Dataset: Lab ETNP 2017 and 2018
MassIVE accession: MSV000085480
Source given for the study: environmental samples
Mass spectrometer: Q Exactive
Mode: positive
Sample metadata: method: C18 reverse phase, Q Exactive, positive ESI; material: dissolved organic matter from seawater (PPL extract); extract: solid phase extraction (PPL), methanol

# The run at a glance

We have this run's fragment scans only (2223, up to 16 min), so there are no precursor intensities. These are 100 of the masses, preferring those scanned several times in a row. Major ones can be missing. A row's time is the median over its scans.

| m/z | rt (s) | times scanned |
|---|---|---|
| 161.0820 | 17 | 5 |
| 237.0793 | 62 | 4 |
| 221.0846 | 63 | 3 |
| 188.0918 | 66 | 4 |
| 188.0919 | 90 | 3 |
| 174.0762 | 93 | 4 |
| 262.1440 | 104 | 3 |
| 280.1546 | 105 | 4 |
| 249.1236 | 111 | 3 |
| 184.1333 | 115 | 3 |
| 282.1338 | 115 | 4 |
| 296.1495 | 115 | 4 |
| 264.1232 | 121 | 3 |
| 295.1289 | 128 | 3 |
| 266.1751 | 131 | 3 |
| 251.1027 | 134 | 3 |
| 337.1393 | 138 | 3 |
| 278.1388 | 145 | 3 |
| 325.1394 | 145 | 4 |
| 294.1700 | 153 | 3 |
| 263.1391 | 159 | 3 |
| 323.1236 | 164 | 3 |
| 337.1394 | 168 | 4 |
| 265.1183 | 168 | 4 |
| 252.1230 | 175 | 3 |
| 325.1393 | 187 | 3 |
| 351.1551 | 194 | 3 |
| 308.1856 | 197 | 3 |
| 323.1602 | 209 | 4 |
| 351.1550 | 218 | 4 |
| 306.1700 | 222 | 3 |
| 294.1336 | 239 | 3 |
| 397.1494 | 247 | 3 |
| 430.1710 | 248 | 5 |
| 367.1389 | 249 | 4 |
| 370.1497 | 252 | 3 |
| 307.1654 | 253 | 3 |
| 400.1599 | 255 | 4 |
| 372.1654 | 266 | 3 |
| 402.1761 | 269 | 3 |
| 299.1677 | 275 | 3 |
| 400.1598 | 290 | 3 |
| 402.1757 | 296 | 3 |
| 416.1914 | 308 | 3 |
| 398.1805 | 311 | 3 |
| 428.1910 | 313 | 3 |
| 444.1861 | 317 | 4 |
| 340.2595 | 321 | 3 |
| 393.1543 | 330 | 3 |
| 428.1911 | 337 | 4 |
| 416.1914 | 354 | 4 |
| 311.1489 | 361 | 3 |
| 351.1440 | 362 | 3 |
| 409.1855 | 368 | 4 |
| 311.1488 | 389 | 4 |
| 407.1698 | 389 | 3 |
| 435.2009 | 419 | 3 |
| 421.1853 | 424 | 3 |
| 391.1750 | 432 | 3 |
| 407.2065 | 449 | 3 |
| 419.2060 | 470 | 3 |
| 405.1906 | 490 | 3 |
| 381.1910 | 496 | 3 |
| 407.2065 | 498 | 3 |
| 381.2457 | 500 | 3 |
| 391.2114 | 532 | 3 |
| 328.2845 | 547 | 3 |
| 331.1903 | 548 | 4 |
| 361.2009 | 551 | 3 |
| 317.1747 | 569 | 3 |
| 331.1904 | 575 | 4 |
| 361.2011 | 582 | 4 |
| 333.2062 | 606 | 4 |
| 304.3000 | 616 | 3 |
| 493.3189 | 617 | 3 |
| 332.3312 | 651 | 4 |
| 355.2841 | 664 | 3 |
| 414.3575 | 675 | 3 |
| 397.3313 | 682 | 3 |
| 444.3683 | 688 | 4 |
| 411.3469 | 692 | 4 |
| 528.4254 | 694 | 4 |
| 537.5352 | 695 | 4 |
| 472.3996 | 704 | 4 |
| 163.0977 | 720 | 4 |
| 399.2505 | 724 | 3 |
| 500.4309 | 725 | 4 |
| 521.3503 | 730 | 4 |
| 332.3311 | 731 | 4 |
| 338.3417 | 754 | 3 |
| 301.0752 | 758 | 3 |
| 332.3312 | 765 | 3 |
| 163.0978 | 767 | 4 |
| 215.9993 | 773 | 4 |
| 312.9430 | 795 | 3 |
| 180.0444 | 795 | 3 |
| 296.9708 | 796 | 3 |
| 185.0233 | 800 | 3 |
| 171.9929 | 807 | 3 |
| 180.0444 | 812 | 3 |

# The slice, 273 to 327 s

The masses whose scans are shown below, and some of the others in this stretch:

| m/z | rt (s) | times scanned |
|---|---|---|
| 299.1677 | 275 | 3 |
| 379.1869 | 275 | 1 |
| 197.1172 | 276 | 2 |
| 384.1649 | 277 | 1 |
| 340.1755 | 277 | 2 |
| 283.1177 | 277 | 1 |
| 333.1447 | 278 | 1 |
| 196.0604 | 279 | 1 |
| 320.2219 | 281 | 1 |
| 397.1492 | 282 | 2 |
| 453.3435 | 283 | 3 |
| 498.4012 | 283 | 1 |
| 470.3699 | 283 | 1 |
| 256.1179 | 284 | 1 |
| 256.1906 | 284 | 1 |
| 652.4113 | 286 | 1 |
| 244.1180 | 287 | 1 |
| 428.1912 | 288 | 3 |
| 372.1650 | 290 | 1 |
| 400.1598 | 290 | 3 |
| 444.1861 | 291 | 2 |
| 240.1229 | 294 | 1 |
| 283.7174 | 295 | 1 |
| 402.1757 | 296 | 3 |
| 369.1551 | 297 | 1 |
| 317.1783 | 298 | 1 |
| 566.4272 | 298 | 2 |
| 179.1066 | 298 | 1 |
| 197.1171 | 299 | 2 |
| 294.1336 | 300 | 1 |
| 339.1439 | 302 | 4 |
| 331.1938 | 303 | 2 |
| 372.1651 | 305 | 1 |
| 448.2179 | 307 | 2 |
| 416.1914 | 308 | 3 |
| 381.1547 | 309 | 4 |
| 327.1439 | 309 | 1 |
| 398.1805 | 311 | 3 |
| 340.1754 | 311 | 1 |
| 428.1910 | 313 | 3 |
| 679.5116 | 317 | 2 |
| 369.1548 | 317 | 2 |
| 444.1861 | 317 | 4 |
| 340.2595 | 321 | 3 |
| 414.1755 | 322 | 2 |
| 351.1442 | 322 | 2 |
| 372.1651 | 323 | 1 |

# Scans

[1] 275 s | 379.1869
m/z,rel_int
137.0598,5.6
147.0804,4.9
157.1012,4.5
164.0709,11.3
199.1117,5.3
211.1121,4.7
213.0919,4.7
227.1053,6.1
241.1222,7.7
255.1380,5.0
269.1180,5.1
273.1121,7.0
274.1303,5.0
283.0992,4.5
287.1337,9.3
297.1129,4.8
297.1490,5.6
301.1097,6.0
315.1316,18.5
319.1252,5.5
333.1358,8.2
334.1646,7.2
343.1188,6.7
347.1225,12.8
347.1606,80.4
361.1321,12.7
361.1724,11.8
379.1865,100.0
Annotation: Losses from the precursor: CH4O to 347.1606. Fragments with one fitting formula: 157.1012 C12H13+, 137.0598 C8H9O2+. Ranked ion formulas (unconfirmed): C19H27N2O6+ 0.19.

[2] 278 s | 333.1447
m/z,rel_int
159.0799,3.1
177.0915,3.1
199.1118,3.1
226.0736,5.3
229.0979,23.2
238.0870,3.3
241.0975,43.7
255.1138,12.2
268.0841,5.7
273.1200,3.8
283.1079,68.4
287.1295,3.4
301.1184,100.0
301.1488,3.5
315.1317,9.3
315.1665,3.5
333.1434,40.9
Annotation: Ion C17H21N2O5+, likely [M+H]+ of C17H20N2O5; structure open. (p = 0.89).
Peak formulas, by exact mass:
- 229.0979: C13H13N2O2+
- 241.0975: C14H13N2O2+ loss of C3H8O3
- 255.1138: C15H15N2O2+ loss of C2H6O3
- 283.1079: C16H15N2O3+
- 301.1184: C16H17N2O4+ loss of CH4O
- 333.1434: precursor

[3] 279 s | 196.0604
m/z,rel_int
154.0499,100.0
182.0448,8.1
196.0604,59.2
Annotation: The ion is C9H10NO4+. (p = 1.00). Class: Pyridines and derivatives.
Peak formulas, by exact mass:
- 154.0499: C7H8NO3+ loss of C2H2O
- 182.0448: C8H8NO4+ loss of CH2
- 196.0604: precursor

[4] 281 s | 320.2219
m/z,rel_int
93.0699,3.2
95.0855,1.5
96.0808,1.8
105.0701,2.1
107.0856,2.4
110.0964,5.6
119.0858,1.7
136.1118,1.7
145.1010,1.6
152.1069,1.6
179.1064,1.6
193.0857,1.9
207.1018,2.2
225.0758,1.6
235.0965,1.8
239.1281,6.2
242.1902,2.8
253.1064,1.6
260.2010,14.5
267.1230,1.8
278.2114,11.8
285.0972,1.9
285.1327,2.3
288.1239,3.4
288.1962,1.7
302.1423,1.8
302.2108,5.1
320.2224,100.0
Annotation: Ion C19H30NO3+, likely [M+H]+ of C19H29NO3; structure open. (p = 0.83).
Peak formulas, by exact mass:
- 93.0699: C7H9+
- 95.0855: C7H11+
- 96.0808: C6H10N+
- 105.0701: C8H9+
- 107.0856: C8H11+
- 110.0964: C7H12N+
- 119.0858: C9H11+
- 136.1118: C9H14N+
- 145.1010: C11H13+
- 152.1069: C9H14NO+
- 179.1064: C11H15O2+
- 193.0857: C11H13O3+
- 207.1018: C12H15O3+
- 242.1902: C17H24N+ loss of C2H6O3
- 260.2010: C17H26NO+ loss of C2H4O2
- 278.2114: C17H28NO2+ loss of C2H2O
- 288.1962: C18H26NO2+ loss of CH4O
- 302.2108: C19H28NO2+ loss of H2O
- 320.2224: precursor

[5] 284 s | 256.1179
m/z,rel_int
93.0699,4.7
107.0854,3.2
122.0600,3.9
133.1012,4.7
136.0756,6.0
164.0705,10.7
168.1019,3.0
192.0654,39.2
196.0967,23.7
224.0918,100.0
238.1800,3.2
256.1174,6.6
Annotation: Ion C12H18NO5+, likely [M+H]+ of C12H17NO5; structure open. (p = 0.94).
Peak formulas, by exact mass:
- 93.0699: C7H9+
- 133.1012: C10H13+
- 136.0756: C8H10NO+
- 164.0705: C9H10NO2+ loss of C3H8O3
- 192.0654: C10H10NO3+
- 196.0967: C10H14NO3+ loss of C2H4O2
- 224.0918: C11H14NO4+ loss of CH4O
- 256.1174: precursor
Ranked candidates for C12H17NO5 [M+H]+:
- 0.08 COC(=O)CCC1(C)C=C(CC(=O)OC)NC1=O
- 0.06 COC(=O)C=C1CNC(=O)C1(C)CCC(=O)OC
- 0.04 COC(=O)CCC1C(=O)NC2(C)OC(=O)CC12C
- 0.82 not listed

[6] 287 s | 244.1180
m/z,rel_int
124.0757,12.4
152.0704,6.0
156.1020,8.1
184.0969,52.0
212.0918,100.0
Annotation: The ion is C11H18NO5+. (p = 1.00).
Peak formulas, by exact mass:
- 124.0757: C7H10NO+
- 152.0704: C8H10NO2+ loss of C3H8O3
- 156.1020: C8H14NO2+ loss of C3H4O3
- 184.0969: C9H14NO3+ loss of C2H4O2
- 212.0918: C10H14NO4+ loss of CH4O

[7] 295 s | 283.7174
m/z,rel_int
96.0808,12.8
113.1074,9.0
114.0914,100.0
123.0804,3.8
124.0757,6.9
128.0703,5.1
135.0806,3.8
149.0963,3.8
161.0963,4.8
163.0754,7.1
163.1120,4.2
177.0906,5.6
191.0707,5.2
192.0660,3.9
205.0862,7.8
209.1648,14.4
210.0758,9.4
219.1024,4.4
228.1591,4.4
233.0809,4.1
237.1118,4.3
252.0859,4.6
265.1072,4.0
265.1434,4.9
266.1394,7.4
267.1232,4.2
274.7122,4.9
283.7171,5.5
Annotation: Unassigned.

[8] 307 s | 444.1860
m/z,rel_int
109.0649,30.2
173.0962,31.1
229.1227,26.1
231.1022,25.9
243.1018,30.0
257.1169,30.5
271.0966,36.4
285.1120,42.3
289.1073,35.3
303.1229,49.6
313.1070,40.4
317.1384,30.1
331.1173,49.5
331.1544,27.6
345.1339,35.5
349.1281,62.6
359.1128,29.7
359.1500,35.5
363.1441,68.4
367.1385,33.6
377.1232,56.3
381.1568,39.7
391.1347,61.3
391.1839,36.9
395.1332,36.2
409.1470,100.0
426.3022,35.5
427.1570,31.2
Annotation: The ion is C20H30NO10+. (p = 1.00).
Peak formulas, by exact mass:
- 109.0649: C7H9O+
- 173.0962: C12H13O+
- 229.1227: C15H17O2+
- 231.1022: C14H15O3+
- 243.1018: C15H15O3+
- 285.1120: C17H17O4+
- 303.1229: C17H19O5+
- 313.1070: C18H17O5+
- 317.1384: C18H21O5+
- 331.1173: C18H19O6+
- 331.1544: C19H23O5+
- 345.1339: C19H21O6+
- 349.1281: C18H21O7+
- 359.1128: C19H19O7+
- 363.1441: C19H23O7+
- 367.1385: C18H23O8+ loss of C2H7NO2
- 377.1232: C19H21O8+
- 391.1839: C17H29NO9+•
- 395.1332: C19H23O9+

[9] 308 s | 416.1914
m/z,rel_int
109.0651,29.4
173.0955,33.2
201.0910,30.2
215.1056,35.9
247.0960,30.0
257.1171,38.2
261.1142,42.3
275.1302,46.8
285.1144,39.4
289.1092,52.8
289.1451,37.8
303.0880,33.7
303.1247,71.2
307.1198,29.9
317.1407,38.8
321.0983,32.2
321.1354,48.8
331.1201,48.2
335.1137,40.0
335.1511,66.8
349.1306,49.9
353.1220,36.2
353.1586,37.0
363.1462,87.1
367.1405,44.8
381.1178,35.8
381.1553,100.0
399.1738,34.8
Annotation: The ion is C19H30NO9+. Another ion of the same compound would help confirm this.

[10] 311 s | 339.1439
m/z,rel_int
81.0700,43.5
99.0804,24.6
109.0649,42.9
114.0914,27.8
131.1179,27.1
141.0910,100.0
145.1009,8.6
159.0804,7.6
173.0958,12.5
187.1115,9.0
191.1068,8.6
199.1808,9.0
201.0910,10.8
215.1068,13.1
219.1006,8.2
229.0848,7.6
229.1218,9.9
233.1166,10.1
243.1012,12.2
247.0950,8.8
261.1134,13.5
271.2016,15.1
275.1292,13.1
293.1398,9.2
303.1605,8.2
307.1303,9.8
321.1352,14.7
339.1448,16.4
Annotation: Ion C17H23O7+, likely [M+H]+ of C17H22O7; structure open. (p = 0.87).
Peak formulas, by exact mass:
- 81.0700: C6H9+
- 99.0804: C6H11O+
- 109.0649: C7H9O+
- 141.0910: C8H13O2+
- 145.1009: C11H13+
- 159.0804: C11H11O+
- 173.0958: C12H13O+
- 187.1115: C13H15O+
- 191.1068: C12H15O2+
- 201.0910: C13H13O2+
- 215.1068: C14H15O2+
- 229.1218: C15H17O2+
- 233.1166: C14H17O3+
- 243.1012: C15H15O3+
- 339.1448: precursor

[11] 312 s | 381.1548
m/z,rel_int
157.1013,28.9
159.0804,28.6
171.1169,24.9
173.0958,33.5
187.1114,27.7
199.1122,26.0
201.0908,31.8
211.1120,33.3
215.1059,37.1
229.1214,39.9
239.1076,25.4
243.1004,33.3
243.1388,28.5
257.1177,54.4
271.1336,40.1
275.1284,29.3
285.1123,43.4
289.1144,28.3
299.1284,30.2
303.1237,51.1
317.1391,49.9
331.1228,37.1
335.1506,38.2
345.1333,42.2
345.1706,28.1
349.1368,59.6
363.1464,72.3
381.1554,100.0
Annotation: Ion C19H25O8+, likely [M+H]+ of C19H24O8; structure open. (p = 0.92).
Peak formulas, by exact mass:
- 157.1013: C12H13+
- 159.0804: C11H11O+
- 171.1169: C13H15+
- 173.0958: C12H13O+
- 187.1114: C13H15O+
- 199.1122: C14H15O+
- 201.0908: C13H13O2+
- 211.1120: C15H15O+
- 215.1059: C14H15O2+
- 239.1076: C16H15O2+
- 243.1388: C16H19O2+
- 257.1177: C16H17O3+
- 271.1336: C17H19O3+
- 275.1284: C16H19O4+
- 285.1123: C17H17O4+
- 299.1284: C18H19O4+
- 303.1237: C17H19O5+ loss of C2H6O3
- 317.1391: C18H21O5+ loss of CH2O2 + H2O
- 345.1333: C19H21O6+ loss of 2 H2O
- 381.1554: precursor

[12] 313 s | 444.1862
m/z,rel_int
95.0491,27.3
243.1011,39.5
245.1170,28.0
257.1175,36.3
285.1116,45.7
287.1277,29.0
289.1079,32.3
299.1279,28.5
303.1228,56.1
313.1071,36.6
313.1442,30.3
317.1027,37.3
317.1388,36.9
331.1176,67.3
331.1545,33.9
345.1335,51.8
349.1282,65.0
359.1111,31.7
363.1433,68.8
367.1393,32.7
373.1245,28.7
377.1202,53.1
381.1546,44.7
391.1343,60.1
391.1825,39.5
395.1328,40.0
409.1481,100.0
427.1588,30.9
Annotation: Ion C20H30NO10+, likely [M+NH4]+ of C20H26O10; structure open. (p = 0.95).
Peak formulas, by exact mass:
- 95.0491: C6H7O+
- 243.1011: C15H15O3+
- 245.1170: C15H17O3+
- 285.1116: C17H17O4+
- 287.1277: C17H19O4+
- 299.1279: C18H19O4+
- 303.1228: C17H19O5+
- 313.1071: C18H17O5+
- 313.1442: C19H21O4+
- 317.1027: C17H17O6+
- 317.1388: C18H21O5+
- 331.1176: C18H19O6+
- 331.1545: C19H23O5+
- 345.1335: C19H21O6+
- 349.1282: C18H21O7+
- 363.1433: C19H23O7+
- 367.1393: C18H23O8+ loss of C2H7NO2
- 381.1546: C19H25O8+ loss of CH5NO2
- 395.1328: C19H23O9+
- 427.1588: C20H27O10+ loss of NH3

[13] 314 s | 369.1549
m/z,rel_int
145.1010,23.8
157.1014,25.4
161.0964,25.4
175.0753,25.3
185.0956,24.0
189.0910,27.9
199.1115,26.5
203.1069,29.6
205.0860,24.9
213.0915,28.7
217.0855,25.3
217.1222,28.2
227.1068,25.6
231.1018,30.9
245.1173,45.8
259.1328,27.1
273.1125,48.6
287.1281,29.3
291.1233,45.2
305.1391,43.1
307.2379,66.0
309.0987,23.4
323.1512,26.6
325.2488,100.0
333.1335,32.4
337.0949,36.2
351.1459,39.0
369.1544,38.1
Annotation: Best ion formula, uncertain: C18H25O8+. (p = 0.72).
Peak formulas, by exact mass:
- 145.1010: C11H13+
- 157.1014: C12H13+
- 161.0964: C11H13O+
- 175.0753: C11H11O2+
- 185.0956: C13H13O+
- 189.0910: C12H13O2+
- 199.1115: C14H15O+
- 203.1069: C13H15O2+
- 205.0860: C12H13O3+
- 217.0855: C13H13O3+
- 217.1222: C14H17O2+
- 227.1068: C15H15O2+
- 231.1018: C14H15O3+
- 245.1173: C15H17O3+
- 259.1328: C16H19O3+
- 273.1125: C16H17O4+
- 287.1281: C17H19O4+
- 291.1233: C16H19O5+ loss of C2H6O3
- 305.1391: C17H21O5+ loss of CH2O2 + H2O
- 333.1335: C18H21O6+ loss of 2 H2O
- 369.1544: precursor

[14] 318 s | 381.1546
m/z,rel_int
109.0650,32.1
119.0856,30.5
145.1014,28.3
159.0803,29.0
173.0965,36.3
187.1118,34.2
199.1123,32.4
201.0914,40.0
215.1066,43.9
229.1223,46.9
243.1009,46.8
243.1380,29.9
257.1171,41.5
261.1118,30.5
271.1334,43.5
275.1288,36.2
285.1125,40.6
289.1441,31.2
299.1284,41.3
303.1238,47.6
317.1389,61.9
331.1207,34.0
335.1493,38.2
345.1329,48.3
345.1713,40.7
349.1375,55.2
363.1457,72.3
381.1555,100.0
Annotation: Ion C19H25O8+, likely [M+H]+ of C19H24O8; structure open. (p = 0.92).
Peak formulas, by exact mass:
- 109.0650: C7H9O+
- 119.0856: C9H11+
- 145.1014: C11H13+
- 159.0803: C11H11O+
- 173.0965: C12H13O+
- 187.1118: C13H15O+
- 199.1123: C14H15O+
- 201.0914: C13H13O2+
- 215.1066: C14H15O2+
- 229.1223: C15H17O2+
- 243.1009: C15H15O3+
- 243.1380: C16H19O2+
- 257.1171: C16H17O3+
- 261.1118: C15H17O4+
- 271.1334: C17H19O3+
- 275.1288: C16H19O4+
- 285.1125: C17H17O4+
- 289.1441: C17H21O4+ loss of C2H4O4
- 299.1284: C18H19O4+
- 303.1238: C17H19O5+ loss of C2H6O3
- 317.1389: C18H21O5+ loss of CH2O2 + H2O
- 335.1493: C18H23O6+ loss of CH2O2
- 345.1329: C19H21O6+ loss of 2 H2O
- 381.1555: precursor

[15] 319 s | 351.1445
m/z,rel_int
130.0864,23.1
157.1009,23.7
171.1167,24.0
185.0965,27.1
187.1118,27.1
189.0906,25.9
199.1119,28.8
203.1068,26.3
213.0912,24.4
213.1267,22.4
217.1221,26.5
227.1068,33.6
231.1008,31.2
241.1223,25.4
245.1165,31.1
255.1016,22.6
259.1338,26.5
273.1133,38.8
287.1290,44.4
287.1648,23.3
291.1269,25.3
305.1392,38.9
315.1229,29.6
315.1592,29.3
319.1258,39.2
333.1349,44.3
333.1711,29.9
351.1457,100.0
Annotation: Ion C18H23O7+, likely [M+H]+ of C18H22O7; structure open. (p = 0.88).
Peak formulas, by exact mass:
- 157.1009: C12H13+
- 171.1167: C13H15+
- 185.0965: C13H13O+
- 187.1118: C13H15O+
- 189.0906: C12H13O2+
- 199.1119: C14H15O+
- 203.1068: C13H15O2+
- 213.0912: C14H13O2+
- 213.1267: C15H17O+
- 217.1221: C14H17O2+
- 227.1068: C15H15O2+
- 231.1008: C14H15O3+
- 241.1223: C16H17O2+
- 245.1165: C15H17O3+
- 255.1016: C16H15O3+
- 259.1338: C16H19O3+ loss of C2H4O4
- 273.1133: C16H17O4+ loss of C2H6O3
- 305.1392: C17H21O5+ loss of CH2O2
- 315.1229: C18H19O5+ loss of 2 H2O
- 351.1457: precursor

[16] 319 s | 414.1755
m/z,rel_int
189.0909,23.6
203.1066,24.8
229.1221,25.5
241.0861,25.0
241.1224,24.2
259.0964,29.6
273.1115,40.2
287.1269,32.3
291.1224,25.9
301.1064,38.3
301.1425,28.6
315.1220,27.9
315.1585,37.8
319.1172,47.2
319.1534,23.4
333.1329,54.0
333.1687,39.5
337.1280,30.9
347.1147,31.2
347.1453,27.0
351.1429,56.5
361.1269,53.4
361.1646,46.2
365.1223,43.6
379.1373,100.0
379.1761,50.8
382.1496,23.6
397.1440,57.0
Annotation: The ion is C19H28NO9+. (p = 1.00).
Peak formulas, by exact mass:
- 189.0909: C12H13O2+
- 203.1066: C13H15O2+
- 229.1221: C15H17O2+
- 241.1224: C16H17O2+
- 273.1115: C16H17O4+
- 291.1224: C16H19O5+
- 301.1064: C17H17O5+
- 315.1220: C18H19O5+
- 319.1172: C17H19O6+
- 319.1534: C18H23O5+ loss of CH5NO4
- 333.1329: C18H21O6+
- 337.1280: C17H21O7+ loss of C2H7NO2
- 351.1429: C18H23O7+ loss of CH5NO2
- 365.1223: C18H21O8+
- 382.1496: C18H24NO8+ loss of CH4O

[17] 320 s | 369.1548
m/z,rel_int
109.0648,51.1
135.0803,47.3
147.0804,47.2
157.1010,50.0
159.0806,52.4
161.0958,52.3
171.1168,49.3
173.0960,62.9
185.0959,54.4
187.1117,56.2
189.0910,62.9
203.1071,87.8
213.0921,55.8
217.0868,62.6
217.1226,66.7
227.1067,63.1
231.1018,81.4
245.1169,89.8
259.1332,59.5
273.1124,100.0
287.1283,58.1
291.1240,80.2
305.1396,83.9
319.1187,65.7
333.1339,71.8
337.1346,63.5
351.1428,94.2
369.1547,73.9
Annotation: Ion C18H25O8+, likely [M+H]+ of C18H24O8; structure open. (p = 0.88).
Peak formulas, by exact mass:
- 109.0648: C7H9O+
- 135.0803: C9H11O+
- 147.0804: C10H11O+
- 157.1010: C12H13+
- 159.0806: C11H11O+
- 161.0958: C11H13O+
- 171.1168: C13H15+
- 173.0960: C12H13O+
- 185.0959: C13H13O+
- 187.1117: C13H15O+
- 189.0910: C12H13O2+
- 203.1071: C13H15O2+
- 217.0868: C13H13O3+
- 217.1226: C14H17O2+
- 227.1067: C15H15O2+
- 231.1018: C14H15O3+
- 245.1169: C15H17O3+
- 259.1332: C16H19O3+
- 273.1124: C16H17O4+
- 287.1283: C17H19O4+
- 319.1187: C17H19O6+
- 333.1339: C18H21O6+ loss of 2 H2O
- 369.1547: precursor

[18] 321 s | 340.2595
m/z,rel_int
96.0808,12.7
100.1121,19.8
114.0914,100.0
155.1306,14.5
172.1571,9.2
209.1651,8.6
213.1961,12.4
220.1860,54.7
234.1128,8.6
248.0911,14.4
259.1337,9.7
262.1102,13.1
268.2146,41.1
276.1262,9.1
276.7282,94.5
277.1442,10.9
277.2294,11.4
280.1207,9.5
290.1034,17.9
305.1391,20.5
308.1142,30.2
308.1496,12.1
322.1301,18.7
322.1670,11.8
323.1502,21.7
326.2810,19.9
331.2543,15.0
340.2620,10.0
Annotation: Best ion formula, uncertain: C18H34N3O3+. This scan alone may not settle the call. Much of the strong signal is not assigned to this ion.

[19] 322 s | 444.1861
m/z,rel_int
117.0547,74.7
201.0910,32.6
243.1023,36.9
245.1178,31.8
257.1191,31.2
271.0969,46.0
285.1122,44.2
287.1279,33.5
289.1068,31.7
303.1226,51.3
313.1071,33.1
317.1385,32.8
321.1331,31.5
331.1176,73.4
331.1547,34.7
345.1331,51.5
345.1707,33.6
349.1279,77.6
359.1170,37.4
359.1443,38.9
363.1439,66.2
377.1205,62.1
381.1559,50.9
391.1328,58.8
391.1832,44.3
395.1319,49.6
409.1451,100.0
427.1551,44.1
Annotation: Best ion formula, uncertain: C20H30NO10+. (p = 0.85).
Peak formulas, by exact mass:
- 117.0547: C5H9O3+
- 201.0910: C13H13O2+
- 243.1023: C15H15O3+
- 245.1178: C15H17O3+
- 285.1122: C17H17O4+
- 287.1279: C17H19O4+
- 303.1226: C17H19O5+
- 313.1071: C18H17O5+
- 317.1385: C18H21O5+
- 321.1331: C17H21O6+
- 331.1176: C18H19O6+
- 331.1547: C19H23O5+
- 345.1331: C19H21O6+
- 349.1279: C18H21O7+
- 363.1439: C19H23O7+
- 391.1832: C17H29NO9+•

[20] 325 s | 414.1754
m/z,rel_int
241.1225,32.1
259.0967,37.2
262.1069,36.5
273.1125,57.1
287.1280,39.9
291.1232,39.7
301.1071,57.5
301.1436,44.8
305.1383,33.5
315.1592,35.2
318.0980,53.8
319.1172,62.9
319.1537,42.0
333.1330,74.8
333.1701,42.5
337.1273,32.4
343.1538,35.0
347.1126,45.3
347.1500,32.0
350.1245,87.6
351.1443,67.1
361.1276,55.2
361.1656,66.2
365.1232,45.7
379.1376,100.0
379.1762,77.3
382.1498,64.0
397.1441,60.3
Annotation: The ion is C19H28NO9+. (p = 1.00).
Peak formulas, by exact mass:
- 241.1225: C16H17O2+
- 262.1069: C14H16NO4+
- 273.1125: C16H17O4+
- 287.1280: C17H19O4+
- 291.1232: C16H19O5+
- 301.1071: C17H17O5+
- 301.1436: C18H21O4+
- 305.1383: C17H21O5+
- 318.0980: C16H16NO6+
- 319.1172: C17H19O6+
- 319.1537: C18H23O5+ loss of CH5NO4
- 333.1330: C18H21O6+
- 337.1273: C17H21O7+ loss of C2H7NO2
- 347.1126: C18H19O7+
- 350.1245: C17H20NO7+
- 351.1443: C18H23O7+ loss of CH5NO2
- 361.1276: C19H21O7+ loss of 2 H2O + NH3
- 365.1232: C18H21O8+
- 382.1498: C18H24NO8+ loss of CH4O

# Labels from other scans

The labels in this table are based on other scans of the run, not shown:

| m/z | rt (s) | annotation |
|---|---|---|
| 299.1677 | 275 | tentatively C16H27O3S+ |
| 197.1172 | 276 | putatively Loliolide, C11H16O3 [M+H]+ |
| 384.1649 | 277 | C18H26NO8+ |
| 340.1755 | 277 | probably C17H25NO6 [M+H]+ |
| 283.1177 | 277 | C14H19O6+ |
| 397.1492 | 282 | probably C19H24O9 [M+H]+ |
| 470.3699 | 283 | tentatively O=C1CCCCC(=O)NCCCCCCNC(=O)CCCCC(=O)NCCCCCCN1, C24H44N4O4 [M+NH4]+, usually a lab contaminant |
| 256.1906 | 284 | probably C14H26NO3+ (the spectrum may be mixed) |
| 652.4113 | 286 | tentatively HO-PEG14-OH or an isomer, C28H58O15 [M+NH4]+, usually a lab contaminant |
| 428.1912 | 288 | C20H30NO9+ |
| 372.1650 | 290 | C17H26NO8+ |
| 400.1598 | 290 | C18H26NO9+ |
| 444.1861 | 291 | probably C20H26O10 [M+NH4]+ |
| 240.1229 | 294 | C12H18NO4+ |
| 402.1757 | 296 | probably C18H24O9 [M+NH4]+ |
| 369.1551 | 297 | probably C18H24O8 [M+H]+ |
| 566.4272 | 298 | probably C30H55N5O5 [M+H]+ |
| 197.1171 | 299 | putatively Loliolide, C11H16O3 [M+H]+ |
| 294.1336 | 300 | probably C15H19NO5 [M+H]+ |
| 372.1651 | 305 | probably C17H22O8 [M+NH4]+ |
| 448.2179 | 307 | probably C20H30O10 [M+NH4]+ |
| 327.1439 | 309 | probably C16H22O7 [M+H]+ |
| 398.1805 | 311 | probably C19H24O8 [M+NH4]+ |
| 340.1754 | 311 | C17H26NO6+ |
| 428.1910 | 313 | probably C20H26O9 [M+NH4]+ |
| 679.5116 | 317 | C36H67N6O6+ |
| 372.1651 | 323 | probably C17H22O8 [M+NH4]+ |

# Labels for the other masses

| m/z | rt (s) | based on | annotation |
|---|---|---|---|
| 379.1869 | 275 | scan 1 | unknown |
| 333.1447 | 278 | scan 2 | probably C17H20N2O5 [M+H]+ |
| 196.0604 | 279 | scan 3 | C9H10NO4+ |
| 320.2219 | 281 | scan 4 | probably C19H29NO3 [M+H]+ |
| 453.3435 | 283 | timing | probably [M+H]+ of the molecule that gives 470.3699 (tentatively O=C1CCCCC(=O)NCCCCCCNC(=O)CCCCC(=O)NCCCCCCN1), usually a lab contaminant |
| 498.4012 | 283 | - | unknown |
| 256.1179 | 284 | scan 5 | probably C12H17NO5 [M+H]+ |
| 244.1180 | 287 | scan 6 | C11H18NO5+ |
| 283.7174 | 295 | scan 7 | unknown |
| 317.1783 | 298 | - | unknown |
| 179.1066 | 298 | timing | probably [M+H-H2O]+ of the molecule that gives 197.1171 (putatively Loliolide) |
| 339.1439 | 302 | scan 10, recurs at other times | probably C17H22O7 [M+H]+ (perhaps background, or a peak's tail) |
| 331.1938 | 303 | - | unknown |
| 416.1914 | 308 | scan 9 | probably C19H30NO9+ |
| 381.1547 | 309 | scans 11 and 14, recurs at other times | probably C19H24O8 [M+H]+ (perhaps background, or a peak's tail) |
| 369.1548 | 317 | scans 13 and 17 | probably C18H24O8 [M+H]+ |
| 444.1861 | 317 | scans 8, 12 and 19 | probably C20H26O10 [M+NH4]+ |
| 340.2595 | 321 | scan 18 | tentatively C18H34N3O3+ (the spectrum may be mixed) |
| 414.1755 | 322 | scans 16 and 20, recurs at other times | C19H28NO9+ (perhaps background, or a peak's tail) |
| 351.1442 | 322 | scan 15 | probably C18H22O7 [M+H]+ |

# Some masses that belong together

- At 283 s, 2 masses probably come from one molecule, tentatively O=C1CCCCC(=O)NCCCCCCNC(=O)CCCCC(=O)NCCCCCCN1 (C24H44N4O4), usually a lab contaminant: 470.3699 [M+NH4]+ and 453.3435 [M+H]+.
- At 299 s, 2 masses probably come from one molecule, putatively Loliolide (C11H16O3): 197.1171 [M+H]+ and 179.1066 [M+H-H2O]+.